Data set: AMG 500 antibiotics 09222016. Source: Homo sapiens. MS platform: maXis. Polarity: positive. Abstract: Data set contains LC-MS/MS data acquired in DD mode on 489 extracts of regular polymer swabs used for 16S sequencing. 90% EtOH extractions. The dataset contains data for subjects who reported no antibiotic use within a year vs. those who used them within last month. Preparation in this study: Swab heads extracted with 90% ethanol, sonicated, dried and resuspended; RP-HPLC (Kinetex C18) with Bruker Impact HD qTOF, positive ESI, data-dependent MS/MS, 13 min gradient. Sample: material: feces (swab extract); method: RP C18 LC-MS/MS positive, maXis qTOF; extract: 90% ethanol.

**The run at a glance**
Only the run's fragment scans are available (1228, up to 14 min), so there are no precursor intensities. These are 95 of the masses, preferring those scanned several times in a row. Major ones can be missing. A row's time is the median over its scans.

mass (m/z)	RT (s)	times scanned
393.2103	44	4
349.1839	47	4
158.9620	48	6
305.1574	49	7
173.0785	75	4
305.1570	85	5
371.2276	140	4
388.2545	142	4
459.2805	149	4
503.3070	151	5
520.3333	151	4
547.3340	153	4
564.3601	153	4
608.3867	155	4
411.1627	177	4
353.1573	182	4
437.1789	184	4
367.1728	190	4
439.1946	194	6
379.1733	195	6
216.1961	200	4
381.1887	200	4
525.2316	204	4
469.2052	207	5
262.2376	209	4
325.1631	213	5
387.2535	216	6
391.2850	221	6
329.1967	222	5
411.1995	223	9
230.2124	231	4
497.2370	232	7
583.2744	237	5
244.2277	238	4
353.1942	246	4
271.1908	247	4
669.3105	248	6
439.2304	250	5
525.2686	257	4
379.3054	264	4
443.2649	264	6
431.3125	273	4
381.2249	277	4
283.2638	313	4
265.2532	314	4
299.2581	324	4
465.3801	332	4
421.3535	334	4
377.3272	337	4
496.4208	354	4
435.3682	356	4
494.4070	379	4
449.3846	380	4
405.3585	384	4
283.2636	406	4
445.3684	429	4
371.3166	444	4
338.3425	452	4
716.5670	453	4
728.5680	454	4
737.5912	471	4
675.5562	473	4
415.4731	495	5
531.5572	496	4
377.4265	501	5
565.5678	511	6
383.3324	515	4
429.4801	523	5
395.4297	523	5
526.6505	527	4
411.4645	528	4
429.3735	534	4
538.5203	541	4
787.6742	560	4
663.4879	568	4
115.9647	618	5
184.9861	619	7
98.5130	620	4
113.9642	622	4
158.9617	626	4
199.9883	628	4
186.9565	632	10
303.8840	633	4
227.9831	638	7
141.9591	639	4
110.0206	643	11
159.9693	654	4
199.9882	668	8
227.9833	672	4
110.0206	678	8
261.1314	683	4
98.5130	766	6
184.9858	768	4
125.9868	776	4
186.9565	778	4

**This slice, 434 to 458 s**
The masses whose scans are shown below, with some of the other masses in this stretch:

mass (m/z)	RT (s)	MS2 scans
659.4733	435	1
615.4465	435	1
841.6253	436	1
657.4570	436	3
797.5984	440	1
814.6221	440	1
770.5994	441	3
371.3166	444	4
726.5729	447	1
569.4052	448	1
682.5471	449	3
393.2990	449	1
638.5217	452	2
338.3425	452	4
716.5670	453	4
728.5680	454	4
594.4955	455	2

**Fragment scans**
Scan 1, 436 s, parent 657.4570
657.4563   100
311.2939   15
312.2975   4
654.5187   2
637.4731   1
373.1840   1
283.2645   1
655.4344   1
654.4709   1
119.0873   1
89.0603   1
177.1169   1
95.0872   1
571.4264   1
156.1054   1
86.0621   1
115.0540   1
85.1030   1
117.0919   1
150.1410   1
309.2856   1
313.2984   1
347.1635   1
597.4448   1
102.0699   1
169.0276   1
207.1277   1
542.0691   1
[M+Na]+ of C34H66O10; a weak lead is CCCCCCCCCCCCCCCCCC(=O)OCCOCCOCCOCCOCCOCCOCCOC(C)=O or something close to it. Class: Fatty Acyls. A better scan would help confirm this.
Peak assignments:
- m/z 115.0540 C9H7+
- m/z 117.0919 C6H13O2+
- m/z 283.2645 C18H35O2+
- m/z 311.2939 C20H39O2+
- m/z 373.1840 C16H30NaO8+
- m/z 657.4563 precursor

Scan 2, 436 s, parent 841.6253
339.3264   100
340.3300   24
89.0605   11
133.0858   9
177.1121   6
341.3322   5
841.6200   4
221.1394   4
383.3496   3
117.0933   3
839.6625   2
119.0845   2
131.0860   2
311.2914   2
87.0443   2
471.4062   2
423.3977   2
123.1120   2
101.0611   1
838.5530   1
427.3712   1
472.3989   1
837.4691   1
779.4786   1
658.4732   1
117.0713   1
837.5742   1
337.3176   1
Best ion formula, uncertain: C44H89O14+.
Peak assignments:
- m/z 89.0605 C4H9O2+
- m/z 133.0858 C6H13O3+
- m/z 177.1121 C8H17O4+
- m/z 339.3264 C22H43O2+
- m/z 841.6200 precursor

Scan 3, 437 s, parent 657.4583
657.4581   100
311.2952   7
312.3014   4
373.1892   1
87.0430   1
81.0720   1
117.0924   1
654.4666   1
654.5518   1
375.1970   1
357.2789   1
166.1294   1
[M+Na]+ of C34H66O10; a weak lead is CCCCCCCCCCCCCCCCCC(=O)OCCOCCOCCOCCOCCOCCOCCOC(C)=O or something close to it. Class: Fatty Acyls.
Peak assignments:
- m/z 311.2952 C20H39O2+
- m/z 657.4581 precursor

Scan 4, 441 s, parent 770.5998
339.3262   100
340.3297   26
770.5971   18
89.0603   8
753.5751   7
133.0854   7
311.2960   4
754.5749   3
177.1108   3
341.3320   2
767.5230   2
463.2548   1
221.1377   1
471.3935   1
Ion C40H84NO12+, likely [M+NH4]+ of C40H80O12; structure open.
Structure candidates for C40H80O12 [M+NH4]+, most likely first:
- 14% CCCCCCCCCCCCCCCCCCCC(=O)OCCOCCOCCOCCOCCOCCOCCOCCOCCOCCO (in silico)
- 3% CCCCCCCCC=CCCCCCCCCOCCOCCOCCOCCOCCOCCOCCOCCOCCOCCOCCO (in silico)
- 83% none of these
Peak assignments:
- m/z 89.0603 C4H9O2+
- m/z 133.0854 C6H13O3+
- m/z 339.3262 C22H43O2+
- m/z 753.5751 C40H81O12+ loss of NH3
- m/z 770.5971 precursor

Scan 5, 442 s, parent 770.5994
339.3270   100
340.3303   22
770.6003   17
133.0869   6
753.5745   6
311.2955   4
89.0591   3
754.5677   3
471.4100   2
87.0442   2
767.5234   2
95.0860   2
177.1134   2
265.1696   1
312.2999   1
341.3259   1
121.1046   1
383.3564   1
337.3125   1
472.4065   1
Ion C40H84NO12+, likely [M+NH4]+ of C40H80O12; structure open.
Structure candidates for C40H80O12 [M+NH4]+, most likely first:
- 14% CCCCCCCCCCCCCCCCCCCC(=O)OCCOCCOCCOCCOCCOCCOCCOCCOCCOCCO (in silico)
- 3% CCCCCCCCC=CCCCCCCCCOCCOCCOCCOCCOCCOCCOCCOCCOCCOCCOCCO (in silico)
- 83% none of these
Peak assignments:
- m/z 133.0869 C6H13O3+
- m/z 311.2955 C20H39O2+
- m/z 339.3270 C22H43O2+
- m/z 753.5745 C40H81O12+ loss of NH3
- m/z 770.6003 precursor

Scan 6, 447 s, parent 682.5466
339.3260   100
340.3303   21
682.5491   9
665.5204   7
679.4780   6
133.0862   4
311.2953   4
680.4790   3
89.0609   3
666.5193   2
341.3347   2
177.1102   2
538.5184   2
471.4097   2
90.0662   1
Ion C36H76NO10+, likely [M+NH4]+ of C36H72O10; structure open.
Structure candidates for C36H72O10 [M+NH4]+, most likely first:
- 18% CCCCCCCCCCCCCCCCCCCC(=O)OCCOCCOCCOCCOCCOCCOCCOCCO (in silico)
- 5% CCCCCCCCC=CCCCCCCCCOCCOCCOCCOCCOCCOCCOCCOCCOCCO
- 77% none of these
Peak assignments:
- m/z 339.3260 C22H43O2+
- m/z 665.5204 C36H73O10+ loss of NH3
- m/z 682.5491 precursor

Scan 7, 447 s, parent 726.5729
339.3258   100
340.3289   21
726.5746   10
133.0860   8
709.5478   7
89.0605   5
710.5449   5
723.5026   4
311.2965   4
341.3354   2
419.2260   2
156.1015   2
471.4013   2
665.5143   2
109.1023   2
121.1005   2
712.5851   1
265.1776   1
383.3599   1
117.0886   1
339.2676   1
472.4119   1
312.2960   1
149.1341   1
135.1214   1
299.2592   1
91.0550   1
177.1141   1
Ion C38H80NO11+, likely [M+NH4]+ of C38H76O11; structure open.
Structure candidates for C38H76O11 [M+NH4]+, most likely first:
- 23% CCCCCCCCC=CCCCCCCCCOCCOCCOCCOCCOCCOCCOCCOCCOCCOCCO
- 11% CCCCCCCCCCCCCCCCCCCC(=O)OCCOCCOCCOCCOCCOCCOCCOCCOCCO (in silico)
- 66% none of these
Peak assignments:
- m/z 311.2965 C20H39O2+
- m/z 339.3258 C22H43O2+
- m/z 709.5478 C38H77O11+ loss of NH3
- m/z 710.5449 C37H76NO11+ loss of CH4
- m/z 726.5746 precursor

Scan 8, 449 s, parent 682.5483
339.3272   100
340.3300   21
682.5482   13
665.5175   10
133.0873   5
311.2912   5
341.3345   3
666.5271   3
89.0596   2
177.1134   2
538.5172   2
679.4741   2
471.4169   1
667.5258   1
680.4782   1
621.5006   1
Ion C36H76NO10+, likely [M+NH4]+ of C36H72O10; structure open.
Structure candidates for C36H72O10 [M+NH4]+, most likely first:
- 18% CCCCCCCCCCCCCCCCCCCC(=O)OCCOCCOCCOCCOCCOCCOCCOCCO (in silico)
- 5% CCCCCCCCC=CCCCCCCCCOCCOCCOCCOCCOCCOCCOCCOCCOCCO
- 77% none of these
Peak assignments:
- m/z 339.3272 C22H43O2+
- m/z 665.5175 C36H73O10+ loss of NH3
- m/z 682.5482 precursor

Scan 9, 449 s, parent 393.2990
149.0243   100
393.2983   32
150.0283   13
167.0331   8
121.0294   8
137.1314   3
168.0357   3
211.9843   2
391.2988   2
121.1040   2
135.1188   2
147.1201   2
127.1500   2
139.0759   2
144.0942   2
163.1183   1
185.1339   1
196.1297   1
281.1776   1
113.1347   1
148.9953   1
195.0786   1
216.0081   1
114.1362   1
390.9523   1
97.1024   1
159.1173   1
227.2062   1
Ion C22H42NaO4+, likely [M+Na]+ of C22H42O4; structure open.

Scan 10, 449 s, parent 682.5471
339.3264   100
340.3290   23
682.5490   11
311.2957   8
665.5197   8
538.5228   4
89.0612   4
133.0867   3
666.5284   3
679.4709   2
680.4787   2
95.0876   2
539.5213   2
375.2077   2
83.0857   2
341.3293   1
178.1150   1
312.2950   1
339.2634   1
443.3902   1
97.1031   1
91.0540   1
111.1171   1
Ion C36H76NO10+, likely [M+NH4]+ of C36H72O10; structure open.
Structure candidates for C36H72O10 [M+NH4]+, most likely first:
- 18% CCCCCCCCCCCCCCCCCCCC(=O)OCCOCCOCCOCCOCCOCCOCCOCCO (in silico)
- 5% CCCCCCCCC=CCCCCCCCCOCCOCCOCCOCCOCCOCCOCCOCCOCCO
- 77% none of these
Peak assignments:
- m/z 311.2957 C20H39O2+
- m/z 339.3264 C22H43O2+
- m/z 665.5197 C36H73O10+ loss of NH3
- m/z 682.5490 precursor

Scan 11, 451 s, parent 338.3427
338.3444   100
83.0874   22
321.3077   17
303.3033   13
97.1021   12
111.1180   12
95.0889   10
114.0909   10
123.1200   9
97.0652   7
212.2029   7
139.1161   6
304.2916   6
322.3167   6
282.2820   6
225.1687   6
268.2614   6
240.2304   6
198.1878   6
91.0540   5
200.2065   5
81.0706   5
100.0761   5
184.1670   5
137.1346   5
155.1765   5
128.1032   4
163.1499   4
The ion is C22H44NO+. A better scan would help confirm this.

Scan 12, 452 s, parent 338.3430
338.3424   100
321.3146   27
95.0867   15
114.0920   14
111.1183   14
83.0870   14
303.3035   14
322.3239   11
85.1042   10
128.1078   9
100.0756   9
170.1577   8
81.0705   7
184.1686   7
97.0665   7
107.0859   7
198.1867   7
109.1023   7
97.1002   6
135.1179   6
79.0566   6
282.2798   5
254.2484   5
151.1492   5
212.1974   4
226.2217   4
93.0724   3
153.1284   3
Likely the lipid FA 22:1 amide (C22H43NO, [M+H]+).
Peak assignments:
- m/z 81.0705 C6H9+
- m/z 95.0867 C7H11+
- m/z 100.0756 C5H10NO+
- m/z 107.0859 C8H11+
- m/z 109.1023 C8H13+
- m/z 114.0920 C6H12NO+
- m/z 128.1078 C7H14NO+
- m/z 135.1179 C10H15+
- m/z 151.1492 C11H19+
- m/z 153.1284 C10H17O+
- m/z 198.1867 C12H24NO+
- m/z 254.2484 C16H32NO+ loss of C6H12
- m/z 282.2798 C18H36NO+ loss of C4H8
- m/z 303.3035 C22H39+ loss of H2O + NH3
- m/z 321.3146 C22H41O+ loss of NH3
- m/z 338.3424 precursor

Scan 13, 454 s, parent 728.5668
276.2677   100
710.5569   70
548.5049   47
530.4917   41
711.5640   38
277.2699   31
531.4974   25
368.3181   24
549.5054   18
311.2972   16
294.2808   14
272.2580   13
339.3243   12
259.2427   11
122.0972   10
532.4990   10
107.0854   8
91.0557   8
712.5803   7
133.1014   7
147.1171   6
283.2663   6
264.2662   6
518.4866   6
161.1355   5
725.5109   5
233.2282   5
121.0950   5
[M+H]+ of HexCer 35:2;O3, C41H77NO9.
Peak assignments:
- m/z 107.0854 C8H11+
- m/z 122.0972 C8H12N+
- m/z 133.1014 C10H13+
- m/z 147.1171 C11H15+
- m/z 233.2282 C17H29+
- m/z 259.2427 C19H31+
- m/z 272.2580 C16H34NO2+
- m/z 276.2677 C19H34N+
- m/z 294.2808 C19H36NO+
- m/z 311.2972 C20H39O2+
- m/z 368.3181 C22H42NO3+
- m/z 531.4974 C32H67O5+
- m/z 548.5049 C35H66NO3+
- m/z 710.5569 C41H76NO8+ loss of H2O
- m/z 711.5640 C41H77NO8+•

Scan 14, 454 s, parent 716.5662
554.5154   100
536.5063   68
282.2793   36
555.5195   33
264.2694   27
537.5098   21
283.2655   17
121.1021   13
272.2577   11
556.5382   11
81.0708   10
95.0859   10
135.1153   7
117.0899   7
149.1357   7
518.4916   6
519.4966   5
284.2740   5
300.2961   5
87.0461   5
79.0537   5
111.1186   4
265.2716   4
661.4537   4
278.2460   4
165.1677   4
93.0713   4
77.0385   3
Ion C40H78NO9+, likely [M+H]+ of C40H77NO9; structure open. Class: Sphingolipids.
Peak assignments:
- m/z 79.0537 C6H7+
- m/z 81.0708 C6H9+
- m/z 95.0859 C7H11+
- m/z 121.1021 C9H13+
- m/z 264.2694 C18H34N+
- m/z 272.2577 C16H34NO2+
- m/z 282.2793 C18H36NO+
- m/z 283.2655 C18H35O2+
- m/z 518.4916 C34H64NO2+
- m/z 519.4966 C38H63+
- m/z 536.5063 C34H66NO3+
- m/z 554.5154 C34H68NO4+

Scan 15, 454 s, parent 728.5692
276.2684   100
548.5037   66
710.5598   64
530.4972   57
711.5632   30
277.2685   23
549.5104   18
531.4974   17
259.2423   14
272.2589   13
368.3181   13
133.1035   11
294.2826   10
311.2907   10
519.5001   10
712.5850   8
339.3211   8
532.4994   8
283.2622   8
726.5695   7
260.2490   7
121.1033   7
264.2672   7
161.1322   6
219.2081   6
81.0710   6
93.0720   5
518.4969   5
[M+H]+ of HexCer 35:2;O3, C41H77NO9.
Peak assignments:
- m/z 81.0710 C6H9+
- m/z 161.1322 C12H17+
- m/z 259.2423 C19H31+
- m/z 272.2589 C16H34NO2+
- m/z 276.2684 C19H34N+
- m/z 283.2622 C18H35O2+
- m/z 368.3181 C22H42NO3+
- m/z 518.4969 C34H64NO2+
- m/z 530.4972 C35H64NO2+
- m/z 531.4974 C32H67O5+
- m/z 548.5037 C35H66NO3+
- m/z 710.5598 C41H76NO8+ loss of H2O

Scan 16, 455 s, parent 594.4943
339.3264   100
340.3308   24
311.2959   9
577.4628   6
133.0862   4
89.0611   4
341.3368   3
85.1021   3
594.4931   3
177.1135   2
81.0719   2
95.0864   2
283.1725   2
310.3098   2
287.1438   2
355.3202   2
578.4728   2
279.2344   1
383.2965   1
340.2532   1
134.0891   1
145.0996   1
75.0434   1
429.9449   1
Ion C32H68NO8+, likely [M+NH4]+ of C32H64O8; structure open. Much of the strong signal is not assigned to this ion.

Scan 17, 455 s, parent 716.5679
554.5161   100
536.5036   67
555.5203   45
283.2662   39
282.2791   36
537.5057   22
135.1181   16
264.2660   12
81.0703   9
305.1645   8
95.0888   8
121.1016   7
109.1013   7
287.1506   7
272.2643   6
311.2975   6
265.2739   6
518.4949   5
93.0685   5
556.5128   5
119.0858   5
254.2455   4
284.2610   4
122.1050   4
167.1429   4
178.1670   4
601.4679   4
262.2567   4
Ion C40H78NO9+, likely [M+H-H2O]+ of C40H79NO10; structure open.
Peak assignments:
- m/z 81.0703 C6H9+
- m/z 109.1013 C8H13+
- m/z 119.0858 C9H11+
- m/z 121.1016 C9H13+
- m/z 135.1181 C10H15+
- m/z 282.2791 C18H36NO+
- m/z 284.2610 C17H34NO2+
- m/z 287.1506 C14H23O6+
- m/z 518.4949 C34H64NO2+
- m/z 536.5036 C34H66NO3+
- m/z 554.5161 C34H68NO4+
- m/z 556.5128 C37H66NO2+

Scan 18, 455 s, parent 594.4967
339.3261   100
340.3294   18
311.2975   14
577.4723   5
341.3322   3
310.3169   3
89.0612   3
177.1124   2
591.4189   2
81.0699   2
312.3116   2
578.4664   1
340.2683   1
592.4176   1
Ion C32H68NO8+, likely [M+NH4]+ of C32H64O8; structure open. Much of the strong signal is not assigned to this ion.

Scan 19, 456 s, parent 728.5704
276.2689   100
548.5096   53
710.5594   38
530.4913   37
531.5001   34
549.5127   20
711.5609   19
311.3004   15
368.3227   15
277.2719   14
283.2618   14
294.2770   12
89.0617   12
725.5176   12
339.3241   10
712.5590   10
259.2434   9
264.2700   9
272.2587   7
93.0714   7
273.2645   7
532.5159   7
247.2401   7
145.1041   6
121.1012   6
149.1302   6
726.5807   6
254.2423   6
Likely the lipid HexCer 35:2;O3 (C41H77NO9, [M+H]+). A better scan would help confirm this.
Peak assignments:
- m/z 121.1012 C9H13+
- m/z 259.2434 C19H31+
- m/z 264.2700 C18H34N+
- m/z 272.2587 C16H34NO2+
- m/z 276.2689 C19H34N+
- m/z 531.5001 C32H67O5+
- m/z 710.5594 C41H76NO8+ loss of H2O

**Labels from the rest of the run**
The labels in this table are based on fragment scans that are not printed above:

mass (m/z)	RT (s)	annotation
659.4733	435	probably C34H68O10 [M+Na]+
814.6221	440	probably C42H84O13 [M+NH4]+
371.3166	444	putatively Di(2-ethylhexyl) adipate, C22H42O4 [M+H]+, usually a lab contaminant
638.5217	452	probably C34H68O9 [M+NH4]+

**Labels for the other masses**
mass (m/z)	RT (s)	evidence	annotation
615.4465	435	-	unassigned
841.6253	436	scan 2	tentatively C44H89O14+
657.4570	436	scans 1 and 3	tentatively CCCCCCCCCCCCCCCCCC(=O)OCCOCCOCCOCCOCCOCCOCCOC(C)=O or an isomer, C34H66O10 [M+Na]+, usually a lab contaminant
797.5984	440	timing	probably [M+H]+ of the molecule that gives 814.6221 (C42H84O13)
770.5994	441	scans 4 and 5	probably C40H80O12 [M+NH4]+
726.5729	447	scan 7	probably C38H76O11 [M+NH4]+
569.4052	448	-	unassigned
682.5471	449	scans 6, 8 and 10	probably C36H72O10 [M+NH4]+
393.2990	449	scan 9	probably C22H42O4 [M+Na]+
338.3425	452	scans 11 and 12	likely FA 22:1 amide, C22H43NO [M+H]+, usually a lab contaminant
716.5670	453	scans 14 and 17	probably C40H77NO9 [M+H]+
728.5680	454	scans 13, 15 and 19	HexCer 35:2;O3, C41H77NO9 [M+H]+
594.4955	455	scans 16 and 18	probably C32H64O8 [M+NH4]+ (the spectrum may be mixed)

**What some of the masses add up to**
- At 440 s, 2 masses probably come from one molecule, C42H84O13: 814.6221 [M+NH4]+ and 797.5984 [M+H]+.